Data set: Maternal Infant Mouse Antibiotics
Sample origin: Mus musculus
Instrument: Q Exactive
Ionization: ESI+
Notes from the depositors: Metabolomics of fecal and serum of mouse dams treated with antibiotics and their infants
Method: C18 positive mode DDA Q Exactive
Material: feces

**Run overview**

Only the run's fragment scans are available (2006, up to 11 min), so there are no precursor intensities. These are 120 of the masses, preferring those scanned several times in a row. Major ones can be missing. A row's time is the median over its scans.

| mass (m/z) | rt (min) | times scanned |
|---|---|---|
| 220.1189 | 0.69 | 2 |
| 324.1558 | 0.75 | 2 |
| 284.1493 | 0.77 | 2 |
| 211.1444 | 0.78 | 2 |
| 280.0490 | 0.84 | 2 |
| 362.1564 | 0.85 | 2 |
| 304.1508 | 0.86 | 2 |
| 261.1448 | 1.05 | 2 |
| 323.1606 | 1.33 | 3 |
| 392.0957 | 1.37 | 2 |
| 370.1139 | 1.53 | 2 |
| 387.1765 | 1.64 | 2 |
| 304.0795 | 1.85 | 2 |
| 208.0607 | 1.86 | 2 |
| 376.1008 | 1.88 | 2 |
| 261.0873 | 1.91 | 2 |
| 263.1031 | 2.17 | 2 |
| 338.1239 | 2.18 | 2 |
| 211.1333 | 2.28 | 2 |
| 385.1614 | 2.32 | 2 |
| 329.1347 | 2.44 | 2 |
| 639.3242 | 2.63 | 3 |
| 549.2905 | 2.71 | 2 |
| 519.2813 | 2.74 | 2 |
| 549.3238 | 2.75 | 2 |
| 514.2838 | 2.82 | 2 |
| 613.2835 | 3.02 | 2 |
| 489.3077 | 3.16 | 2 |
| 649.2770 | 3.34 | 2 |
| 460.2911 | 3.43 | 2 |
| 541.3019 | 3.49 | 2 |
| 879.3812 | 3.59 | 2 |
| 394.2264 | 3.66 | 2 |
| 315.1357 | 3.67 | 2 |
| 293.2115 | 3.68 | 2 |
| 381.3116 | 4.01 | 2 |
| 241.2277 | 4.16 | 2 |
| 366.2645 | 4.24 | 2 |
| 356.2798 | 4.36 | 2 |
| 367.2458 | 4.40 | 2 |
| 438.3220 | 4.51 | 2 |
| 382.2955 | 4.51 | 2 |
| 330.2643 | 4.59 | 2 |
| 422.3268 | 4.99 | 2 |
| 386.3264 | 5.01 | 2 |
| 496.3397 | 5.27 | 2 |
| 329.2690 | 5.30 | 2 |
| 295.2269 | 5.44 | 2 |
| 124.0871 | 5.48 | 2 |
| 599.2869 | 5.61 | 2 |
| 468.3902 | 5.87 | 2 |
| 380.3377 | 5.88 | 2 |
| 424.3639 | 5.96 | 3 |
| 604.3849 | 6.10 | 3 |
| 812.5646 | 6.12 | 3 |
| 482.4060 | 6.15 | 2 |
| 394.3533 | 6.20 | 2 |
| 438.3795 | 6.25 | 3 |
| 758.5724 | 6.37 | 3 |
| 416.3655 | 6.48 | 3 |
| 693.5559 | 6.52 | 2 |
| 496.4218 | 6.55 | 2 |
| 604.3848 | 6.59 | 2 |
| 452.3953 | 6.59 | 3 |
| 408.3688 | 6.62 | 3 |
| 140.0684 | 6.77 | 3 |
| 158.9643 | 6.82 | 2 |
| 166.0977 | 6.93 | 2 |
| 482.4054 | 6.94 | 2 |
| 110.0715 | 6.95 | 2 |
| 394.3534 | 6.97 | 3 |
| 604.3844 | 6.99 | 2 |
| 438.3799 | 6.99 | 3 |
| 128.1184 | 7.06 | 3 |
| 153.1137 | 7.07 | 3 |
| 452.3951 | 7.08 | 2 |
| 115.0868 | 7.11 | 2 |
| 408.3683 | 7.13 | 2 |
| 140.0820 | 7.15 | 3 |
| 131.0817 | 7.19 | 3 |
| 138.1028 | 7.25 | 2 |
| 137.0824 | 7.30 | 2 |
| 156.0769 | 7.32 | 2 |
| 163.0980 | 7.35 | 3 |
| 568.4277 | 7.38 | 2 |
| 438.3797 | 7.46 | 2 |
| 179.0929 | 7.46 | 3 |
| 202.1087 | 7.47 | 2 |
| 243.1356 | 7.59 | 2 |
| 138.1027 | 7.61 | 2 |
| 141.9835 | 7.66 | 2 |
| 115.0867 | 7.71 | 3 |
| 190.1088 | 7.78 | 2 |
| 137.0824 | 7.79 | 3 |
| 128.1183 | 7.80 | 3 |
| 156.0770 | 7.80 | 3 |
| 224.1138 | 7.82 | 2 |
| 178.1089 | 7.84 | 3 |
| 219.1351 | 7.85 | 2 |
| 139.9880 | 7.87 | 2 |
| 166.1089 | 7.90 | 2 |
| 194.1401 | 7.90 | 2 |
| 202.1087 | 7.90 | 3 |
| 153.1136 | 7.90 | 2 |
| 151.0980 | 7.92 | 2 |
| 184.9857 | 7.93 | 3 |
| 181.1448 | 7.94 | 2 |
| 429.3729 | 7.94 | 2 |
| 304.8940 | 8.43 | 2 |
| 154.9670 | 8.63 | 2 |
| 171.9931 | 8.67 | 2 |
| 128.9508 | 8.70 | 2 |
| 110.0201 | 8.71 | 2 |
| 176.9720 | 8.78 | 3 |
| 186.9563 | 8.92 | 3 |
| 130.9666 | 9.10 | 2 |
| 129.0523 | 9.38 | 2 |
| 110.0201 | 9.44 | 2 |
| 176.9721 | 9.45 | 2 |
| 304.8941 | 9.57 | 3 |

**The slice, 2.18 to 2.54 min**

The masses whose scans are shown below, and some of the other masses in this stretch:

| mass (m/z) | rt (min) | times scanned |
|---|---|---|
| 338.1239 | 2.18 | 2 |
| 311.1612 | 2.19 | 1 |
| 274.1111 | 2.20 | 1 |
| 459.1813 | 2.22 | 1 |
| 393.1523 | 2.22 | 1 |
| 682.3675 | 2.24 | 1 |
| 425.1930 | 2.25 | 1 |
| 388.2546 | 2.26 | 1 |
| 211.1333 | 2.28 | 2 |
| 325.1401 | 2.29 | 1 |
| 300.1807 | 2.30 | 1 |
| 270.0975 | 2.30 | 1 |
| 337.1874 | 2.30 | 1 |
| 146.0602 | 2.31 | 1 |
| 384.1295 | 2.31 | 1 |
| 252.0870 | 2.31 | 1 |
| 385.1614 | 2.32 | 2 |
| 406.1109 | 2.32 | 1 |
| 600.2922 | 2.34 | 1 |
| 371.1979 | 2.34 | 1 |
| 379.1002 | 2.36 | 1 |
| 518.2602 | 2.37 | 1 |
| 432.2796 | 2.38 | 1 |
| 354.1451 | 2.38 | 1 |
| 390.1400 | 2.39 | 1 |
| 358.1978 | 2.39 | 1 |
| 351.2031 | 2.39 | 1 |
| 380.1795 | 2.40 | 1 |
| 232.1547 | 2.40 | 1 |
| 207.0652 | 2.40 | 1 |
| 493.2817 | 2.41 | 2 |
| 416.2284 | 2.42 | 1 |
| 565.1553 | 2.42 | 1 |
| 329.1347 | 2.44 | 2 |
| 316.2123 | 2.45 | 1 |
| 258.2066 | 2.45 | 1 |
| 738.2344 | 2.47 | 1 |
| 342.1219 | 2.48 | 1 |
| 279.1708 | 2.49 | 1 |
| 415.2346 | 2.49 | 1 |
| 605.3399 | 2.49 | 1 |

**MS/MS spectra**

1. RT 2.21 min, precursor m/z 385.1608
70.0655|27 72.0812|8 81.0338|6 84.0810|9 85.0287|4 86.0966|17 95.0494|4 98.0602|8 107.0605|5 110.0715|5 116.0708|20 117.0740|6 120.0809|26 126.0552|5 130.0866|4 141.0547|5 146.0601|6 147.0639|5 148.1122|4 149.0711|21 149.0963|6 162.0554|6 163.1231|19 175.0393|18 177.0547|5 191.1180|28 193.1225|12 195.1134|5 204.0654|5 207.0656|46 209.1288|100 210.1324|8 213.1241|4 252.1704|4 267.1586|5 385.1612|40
Likely formula C17H21NO8 ([M+NH4]+, ion C17H25N2O8+). A better scan would help confirm this.
Chance of each structure for C17H21NO8 [M+NH4]+:
O=C(O)C(Cc1c[nH]c2ccccc12)OC1OC(CO)C(O)C(O)C1O (in silico), p=0.10
other, p=0.90
Fragment ions:
70.0655 C4H8N+
72.0812 C4H10N+
81.0338 C5H5O+
84.0810 C5H10N+
85.0287 C4H5O2+
86.0966 C5H12N+
95.0494 C6H7O+
98.0602 C5H8NO+
107.0605 C6H7N2+
116.0708 C5H10NO2+
120.0809 C8H10N+
126.0552 C6H8NO2+
141.0547 C7H9O3+
146.0601 C9H8NO+
149.0711 C8H9N2O+
149.0963 C10H13O+
162.0554 C9H8NO2+
163.1231 C10H15N2+
175.0393 C10H7O3+
177.0547 C10H9O3+
191.1180 C11H15N2O+
193.1225 C12H17O2+
195.1134 C10H15N2O2+
204.0654 C11H10NO3+
207.0656 C11H11O4+
209.1288 C11H17N2O2+
213.1241 C10H17N2O3+
267.1586 C15H23O4+
385.1612 C17H25N2O8+ precursor

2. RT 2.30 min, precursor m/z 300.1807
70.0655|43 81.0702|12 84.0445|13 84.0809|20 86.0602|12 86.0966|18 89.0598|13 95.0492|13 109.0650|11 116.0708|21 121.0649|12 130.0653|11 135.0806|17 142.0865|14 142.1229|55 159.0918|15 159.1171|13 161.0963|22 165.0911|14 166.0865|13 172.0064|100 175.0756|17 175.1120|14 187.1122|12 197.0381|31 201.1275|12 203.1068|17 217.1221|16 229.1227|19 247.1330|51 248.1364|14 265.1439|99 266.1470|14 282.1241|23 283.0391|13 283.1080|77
Best ion formula, uncertain: C15H26NO5+.
Fragment ions:
81.0702 C6H9+
89.0598 C4H9O2+
95.0492 C6H7O+
109.0650 C7H9O+
121.0649 C8H9O+
135.0806 C9H11O+
159.1171 C12H15+
161.0963 C11H13O+
165.0911 C10H13O2+
166.0865 C9H12NO2+
175.1120 C12H15O+
187.1122 C13H15O+
201.1275 C14H17O+
203.1068 C13H15O2+
217.1221 C14H17O2+
229.1227 C15H17O2+
247.1330 C15H19O3+
265.1439 C15H21O4+

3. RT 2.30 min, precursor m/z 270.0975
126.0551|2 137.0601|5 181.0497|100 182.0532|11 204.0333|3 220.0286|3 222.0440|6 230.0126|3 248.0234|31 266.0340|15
The ion is C12H16NO6+. Another ion of the same compound would help confirm this.
Fragment ions:
137.0601 C8H9O2+
181.0497 C9H9O4+

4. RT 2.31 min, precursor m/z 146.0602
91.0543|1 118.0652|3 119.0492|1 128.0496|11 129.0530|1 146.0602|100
The ion is C9H8NO+. May be an in-source fragment.
Fragment ions:
91.0543 C7H7+
118.0652 C8H8N+
119.0492 C8H7O+
128.0496 C9H6N+
146.0602 C9H8NO+ precursor

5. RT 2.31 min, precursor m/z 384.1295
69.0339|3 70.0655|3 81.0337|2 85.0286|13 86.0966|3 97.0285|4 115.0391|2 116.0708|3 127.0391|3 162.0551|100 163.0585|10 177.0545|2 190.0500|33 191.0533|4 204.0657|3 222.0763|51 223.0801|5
Likely formula C17H21NO9 ([M+H]+, ion C17H22NO9+).
Fragment ions:
85.0286 C4H5O2+
97.0285 C5H5O2+
162.0551 C9H8NO2+
190.0500 C10H8NO3+
222.0763 C11H12NO4+

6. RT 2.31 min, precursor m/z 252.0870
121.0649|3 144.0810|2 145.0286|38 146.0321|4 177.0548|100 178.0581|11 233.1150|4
The ion is C12H14NO5+.
Fragment ions:
145.0286 C9H5O2+
177.0548 C10H9O3+

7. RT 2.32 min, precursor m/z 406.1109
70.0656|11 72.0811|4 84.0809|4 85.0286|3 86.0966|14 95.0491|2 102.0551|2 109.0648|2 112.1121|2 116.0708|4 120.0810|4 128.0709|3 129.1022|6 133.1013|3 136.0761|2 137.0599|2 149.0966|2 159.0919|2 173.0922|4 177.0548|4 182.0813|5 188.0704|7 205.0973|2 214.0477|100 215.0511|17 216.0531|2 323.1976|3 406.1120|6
Elutes with scan 5, and the two masses fit one molecule, C17H21NO9, as [M+H]+ there and [M+Na]+ here. The ion is then C17H21NNaO9+.
Fragment ions:
70.0656 C4H8N+
84.0809 C5H10N+
86.0966 C5H12N+
120.0810 C8H10N+
182.0813 C9H12NO3+
188.0704 C11H10NO2+
214.0477 C10H9NNaO3+
406.1120 C17H21NNaO9+ precursor

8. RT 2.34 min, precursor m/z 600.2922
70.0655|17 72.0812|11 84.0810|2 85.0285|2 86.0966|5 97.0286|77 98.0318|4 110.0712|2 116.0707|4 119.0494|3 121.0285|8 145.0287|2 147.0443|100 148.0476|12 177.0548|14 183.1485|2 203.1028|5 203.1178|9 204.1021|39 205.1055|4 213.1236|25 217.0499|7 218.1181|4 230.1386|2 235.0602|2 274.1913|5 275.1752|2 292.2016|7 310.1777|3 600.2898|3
Best ion formula, uncertain: C31H42N3O9+.
Fragment ions:
70.0655 C4H8N+
72.0812 C4H10N+
86.0966 C5H12N+
97.0286 C5H5O2+
116.0707 C5H10NO2+
121.0285 C7H5O2+
147.0443 C9H7O2+
177.0548 C10H9O3+
203.1028 C8H15N2O4+
203.1178 C12H15N2O+
204.1021 C12H14NO2+
213.1236 C10H17N2O3+
217.0499 C12H9O4+
274.1913 C16H24N3O+
292.2016 C16H26N3O2+
600.2898 C31H42N3O9+ precursor

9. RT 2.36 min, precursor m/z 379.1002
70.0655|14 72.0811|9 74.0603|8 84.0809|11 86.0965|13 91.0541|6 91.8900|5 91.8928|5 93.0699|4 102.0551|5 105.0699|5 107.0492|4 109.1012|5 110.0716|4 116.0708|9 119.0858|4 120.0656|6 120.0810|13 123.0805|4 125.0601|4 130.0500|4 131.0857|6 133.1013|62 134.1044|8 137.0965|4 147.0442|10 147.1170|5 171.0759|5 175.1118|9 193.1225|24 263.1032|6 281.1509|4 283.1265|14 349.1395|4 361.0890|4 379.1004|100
By mass alone: 147.1170 C11H15+, 137.0965 C9H13O+, 133.1013 C10H13+, 131.0857 C10H11+, 130.0500 C5H8NO3+, 125.0601 C7H9O2+, 123.0805 C8H11O+, 120.0810 C8H10N+, 120.0656 C4H10NO3+, 119.0858 C9H11+, 116.0708 C5H10NO2+, 110.0716 C5H8N3+, 109.1012 C8H13+, 107.0492 C7H7O+, 105.0699 C8H9+, 102.0551 C4H8NO2+, 93.0699 C7H9+, 91.0541 C7H7+, 86.0965 C5H12N+, 84.0809 C5H10N+, 74.0603 C3H8NO+, 72.0811 C4H10N+, 70.0655 C4H8N+.

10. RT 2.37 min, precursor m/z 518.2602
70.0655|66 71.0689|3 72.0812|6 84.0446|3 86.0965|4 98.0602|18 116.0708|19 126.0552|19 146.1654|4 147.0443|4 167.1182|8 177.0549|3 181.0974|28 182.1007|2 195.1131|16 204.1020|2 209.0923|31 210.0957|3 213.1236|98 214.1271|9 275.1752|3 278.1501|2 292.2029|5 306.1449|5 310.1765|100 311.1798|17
Likely formula C25H35N5O7 ([M+H]+, ion C25H36N5O7+).
Fragment ions:
70.0655 C4H8N+
72.0812 C4H10N+
86.0965 C5H12N+
98.0602 C5H8NO+
116.0708 C5H10NO2+
126.0552 C6H8NO2+
167.1182 C9H15N2O+
181.0974 C9H13N2O2+
195.1131 C10H15N2O2+
209.0923 C10H13N2O3+
213.1236 C10H17N2O3+
292.2029 C16H26N3O2+
306.1449 C15H20N3O4+
310.1765 C15H24N3O4+

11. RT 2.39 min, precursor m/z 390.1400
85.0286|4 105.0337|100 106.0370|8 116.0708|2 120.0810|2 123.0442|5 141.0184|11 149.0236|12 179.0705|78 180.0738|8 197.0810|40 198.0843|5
Likely formula C16H20O10 ([M+NH4]+, ion C16H24NO10+). Likely class: Organooxygen compounds.
Chance of each structure for C16H20O10 [M+NH4]+:
O=C(OCC(O)COC1OC(C(=O)O)C(O)C(O)C1O)c1ccccc1, p=0.18
O=C(OCC(CO)OC1OC(C(=O)O)C(O)C(O)C1O)c1ccccc1 (in silico), p=0.12
other, p=0.70
Fragment ions:
105.0337 C7H5O+
123.0442 C7H7O2+
141.0184 C6H5O4+
149.0236 C8H5O3+
179.0705 C10H11O3+
197.0810 C10H13O4+

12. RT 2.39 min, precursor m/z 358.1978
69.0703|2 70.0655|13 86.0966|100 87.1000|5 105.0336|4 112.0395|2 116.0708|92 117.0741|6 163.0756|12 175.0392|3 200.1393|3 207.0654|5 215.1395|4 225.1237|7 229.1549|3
Likely formula C16H27N3O6 ([M+H]+, ion C16H28N3O6+). Likely class: Carboxylic acids and derivatives.
Chance of each structure for C16H27N3O6 [M+H]+:
CCC(C)C(NC(=O)C(CO)NC(C)=O)C(=O)N1CCCC1C(=O)O (in silico), p=0.12
other, p=0.88
Fragment ions:
70.0655 C4H8N+
86.0966 C5H12N+
105.0336 C7H5O+
116.0708 C5H10NO2+
163.0756 C10H11O2+
215.1395 C10H19N2O3+
225.1237 C11H17N2O3+

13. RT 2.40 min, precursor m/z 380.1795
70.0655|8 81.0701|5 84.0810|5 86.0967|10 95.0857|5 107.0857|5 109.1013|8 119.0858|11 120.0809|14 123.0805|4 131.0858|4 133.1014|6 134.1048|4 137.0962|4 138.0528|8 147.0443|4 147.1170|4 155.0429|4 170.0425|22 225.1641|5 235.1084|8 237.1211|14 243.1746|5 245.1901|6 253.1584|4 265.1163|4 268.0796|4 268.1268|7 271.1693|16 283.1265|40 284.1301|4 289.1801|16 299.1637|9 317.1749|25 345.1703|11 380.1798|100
Comes out with scan 12, and the two masses fit one molecule, C16H27N3O6, as [M+H]+ there and [M+Na]+ here. The ion is then C16H27N3NaO6+.
Fragment ions:
70.0655 C4H8N+
81.0701 C6H9+
84.0810 C5H10N+
86.0967 C5H12N+
95.0857 C7H11+
107.0857 C8H11+
109.1013 C8H13+
119.0858 C9H11+
120.0809 C8H10N+
123.0805 C8H11O+
131.0858 C10H11+
133.1014 C10H13+
137.0962 C9H13O+
138.0528 C5H9NNaO2+
147.0443 C9H7O2+
147.1170 C11H15+
155.0429 C4H8N2NaO3+
170.0425 C5H9NNaO4+
235.1084 C12H15N2O3+
237.1211 C10H18N2NaO3+
265.1163 C11H18N2NaO4+
268.0796 C10H15NNaO6+
268.1268 C10H19N3NaO4+
283.1265 C11H20N2NaO5+
380.1798 C16H27N3NaO6+ precursor

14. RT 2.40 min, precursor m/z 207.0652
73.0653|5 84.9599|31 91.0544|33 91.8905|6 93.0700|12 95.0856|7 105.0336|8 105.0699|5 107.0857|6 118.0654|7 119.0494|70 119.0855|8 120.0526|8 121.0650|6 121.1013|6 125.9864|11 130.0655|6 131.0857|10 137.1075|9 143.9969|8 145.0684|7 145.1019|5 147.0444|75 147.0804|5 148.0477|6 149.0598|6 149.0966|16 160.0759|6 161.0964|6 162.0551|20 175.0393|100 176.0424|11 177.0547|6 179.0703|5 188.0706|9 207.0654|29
[M+H-H2O]+ of C11H12O5, probably Sinapic acid, COc1cc(C=CC(=O)O)cc(OC)c1O. Likely class: Cinnamic acids and derivatives.
Chance of each structure for C11H12O5 [M+H-H2O]+:
Sinapic acid, COc1cc(C=CC(=O)O)cc(OC)c1O, p=0.79
other, p=0.21
Fragment ions:
91.0544 C7H7+ benzyl/tropylium
93.0700 C7H9+
105.0336 C7H5O+
105.0699 C8H9+
107.0857 C8H11+
119.0494 C8H7O+
119.0855 C9H11+
121.0650 C8H9O+
147.0444 C9H7O2+ coumaroyl acylium
149.0598 C9H9O2+
175.0393 C10H7O3+
177.0547 C10H9O3+ feruloyl acylium
179.0703 C10H11O3+
207.0654 C11H11O4+ precursor

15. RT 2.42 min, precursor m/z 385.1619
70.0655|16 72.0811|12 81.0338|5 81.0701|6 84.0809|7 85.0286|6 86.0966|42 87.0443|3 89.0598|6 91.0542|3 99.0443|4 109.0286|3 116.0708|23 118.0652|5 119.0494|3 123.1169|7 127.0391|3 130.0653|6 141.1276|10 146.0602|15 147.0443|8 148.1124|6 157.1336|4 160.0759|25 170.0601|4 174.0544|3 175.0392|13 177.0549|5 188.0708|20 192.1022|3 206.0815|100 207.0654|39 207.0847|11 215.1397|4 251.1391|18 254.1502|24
Likely formula C17H21NO8 ([M+NH4]+, ion C17H25N2O8+).
Fragment ions:
70.0655 C4H8N+
72.0811 C4H10N+
81.0338 C5H5O+
81.0701 C6H9+
84.0809 C5H10N+
85.0286 C4H5O2+
86.0966 C5H12N+
89.0598 C4H9O2+
116.0708 C5H10NO2+
118.0652 C8H8N+
123.1169 C9H15+
130.0653 C9H8N+
141.1276 C9H17O+
146.0602 C9H8NO+
147.0443 C9H7O2+
148.1124 C10H14N+
160.0759 C10H10NO+
175.0392 C10H7O3+
177.0549 C10H9O3+
188.0708 C11H10NO2+
206.0815 C11H12NO3+
207.0654 C11H11O4+
215.1397 C10H19N2O3+
251.1391 C13H19N2O3+

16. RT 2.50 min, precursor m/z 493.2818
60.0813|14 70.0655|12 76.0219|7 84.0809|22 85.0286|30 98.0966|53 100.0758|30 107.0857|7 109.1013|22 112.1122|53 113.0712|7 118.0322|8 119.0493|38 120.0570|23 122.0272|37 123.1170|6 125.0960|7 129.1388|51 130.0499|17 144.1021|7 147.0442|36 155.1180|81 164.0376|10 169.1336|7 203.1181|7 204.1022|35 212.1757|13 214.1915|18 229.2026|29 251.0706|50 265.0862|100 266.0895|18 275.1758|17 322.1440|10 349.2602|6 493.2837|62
[M+H]+ of C28H36N4O4; a weak lead is O=C1C2c3cc(ccc3OC2c2ccc(O)cc2)C2CC(O)=NCCCN1CCCCNCCCN2 or something close to it.
Chance of each structure for C28H36N4O4 [M+H]+:
O=C1C2c3cc(ccc3OC2c2ccc(O)cc2)C2CC(O)=NCCCN1CCCCNCCCN2, p=0.37
O=C1CC2NCCCNCCCCN(CCCN1)C(=O)C=Cc1ccc(O)c(c1)Oc1ccc2cc1, p=0.06
O=C1CC2NCCCCNCCCN(CCCN1)C(=O)C1c3cc2ccc3OC1c1ccc(O)cc1, p=0.04
O=C1CC2NCCCNCCCCN(CCCN1)C(=O)C1c3c(cccc32)OC1c1ccc(O)cc1, p=0.04
other, p=0.49
Fragment ions:
60.0813 C3H10N+
70.0655 C4H8N+
84.0809 C5H10N+
85.0286 C4H5O2+
98.0966 C6H12N+
100.0758 C5H10NO+
107.0857 C8H11+
109.1013 C8H13+
112.1122 C7H14N+
113.0712 C5H9N2O+
119.0493 C8H7O+
120.0570 C8H8O+•
123.1170 C9H15+
125.0960 C8H13O+
129.1388 C7H17N2+
130.0499 C5H8NO3+
144.1021 C7H14NO2+
147.0442 C9H7O2+
155.1180 C8H15N2O+
169.1336 C9H17N2O+
203.1181 C12H15N2O+
204.1022 C12H14NO2+
212.1757 C11H22N3O+
214.1915 C11H24N3O+
229.2026 C11H25N4O+
251.0706 C16H11O3+
265.0862 C17H13O3+
275.1758 C16H23N2O2+
322.1440 C20H20NO3+
493.2837 C28H37N4O4+ precursor

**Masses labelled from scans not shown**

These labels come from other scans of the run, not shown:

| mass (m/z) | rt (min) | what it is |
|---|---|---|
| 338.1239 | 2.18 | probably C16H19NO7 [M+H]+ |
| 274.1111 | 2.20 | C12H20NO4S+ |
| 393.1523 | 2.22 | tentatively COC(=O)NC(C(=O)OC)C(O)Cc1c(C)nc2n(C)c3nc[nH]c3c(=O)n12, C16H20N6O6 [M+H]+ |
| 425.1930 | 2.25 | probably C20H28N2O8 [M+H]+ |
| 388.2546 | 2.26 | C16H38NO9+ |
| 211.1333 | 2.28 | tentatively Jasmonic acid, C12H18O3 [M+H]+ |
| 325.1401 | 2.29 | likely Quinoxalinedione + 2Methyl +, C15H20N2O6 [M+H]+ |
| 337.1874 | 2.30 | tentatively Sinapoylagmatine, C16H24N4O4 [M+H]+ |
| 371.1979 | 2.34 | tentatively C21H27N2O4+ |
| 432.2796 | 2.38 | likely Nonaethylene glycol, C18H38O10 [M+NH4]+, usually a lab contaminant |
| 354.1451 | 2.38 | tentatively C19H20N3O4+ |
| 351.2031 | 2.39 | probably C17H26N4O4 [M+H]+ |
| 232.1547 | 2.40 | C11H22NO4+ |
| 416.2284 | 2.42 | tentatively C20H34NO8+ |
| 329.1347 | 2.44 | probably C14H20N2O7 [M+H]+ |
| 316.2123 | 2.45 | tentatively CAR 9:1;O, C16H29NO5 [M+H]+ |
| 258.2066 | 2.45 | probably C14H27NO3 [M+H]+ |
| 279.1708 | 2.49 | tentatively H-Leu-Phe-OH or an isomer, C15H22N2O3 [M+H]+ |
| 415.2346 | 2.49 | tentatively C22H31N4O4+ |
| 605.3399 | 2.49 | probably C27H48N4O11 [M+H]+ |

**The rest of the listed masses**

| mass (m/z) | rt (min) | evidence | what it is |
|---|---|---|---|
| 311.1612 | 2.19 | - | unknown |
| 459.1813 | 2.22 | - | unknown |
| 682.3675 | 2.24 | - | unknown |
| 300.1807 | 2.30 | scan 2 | tentatively C15H26NO5+ |
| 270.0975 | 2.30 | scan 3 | probably C12H16NO6+ |
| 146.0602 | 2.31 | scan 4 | C9H8NO+ |
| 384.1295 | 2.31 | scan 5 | probably C17H21NO9 [M+H]+ |
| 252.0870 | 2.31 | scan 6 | C12H14NO5+ |
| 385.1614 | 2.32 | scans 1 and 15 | probably C17H21NO8 [M+NH4]+ |
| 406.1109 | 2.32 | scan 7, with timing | probably [M+Na]+ of the molecule that gives 384.1295 (C17H21NO9) |
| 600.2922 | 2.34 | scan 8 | tentatively C31H42N3O9+ |
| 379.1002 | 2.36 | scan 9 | unknown |
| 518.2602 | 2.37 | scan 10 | probably C25H35N5O7 [M+H]+ |
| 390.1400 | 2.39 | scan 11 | probably C16H20O10 [M+NH4]+ |
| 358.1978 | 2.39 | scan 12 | probably C16H27N3O6 [M+H]+ |
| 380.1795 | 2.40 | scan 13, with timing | probably [M+Na]+ of the molecule that gives 358.1978 (C16H27N3O6) |
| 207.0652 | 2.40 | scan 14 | likely Sinapic acid, C11H12O5 [M+H-H2O]+ |
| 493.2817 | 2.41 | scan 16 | tentatively O=C1C2c3cc(ccc3OC2c2ccc(O)cc2)C2CC(O)=NCCCN1CCCCNCCCN2 or an isomer, C28H36N4O4 [M+H]+ |
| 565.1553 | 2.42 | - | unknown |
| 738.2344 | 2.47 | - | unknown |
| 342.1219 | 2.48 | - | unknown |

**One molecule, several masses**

- At 2.31 min, 2 masses probably come from one molecule, C17H21NO9: 384.1295 [M+H]+ and 406.1109 [M+Na]+.
- At 2.39 min, 2 masses probably come from one molecule, C16H27N3O6: 358.1978 [M+H]+ and 380.1795 [M+Na]+.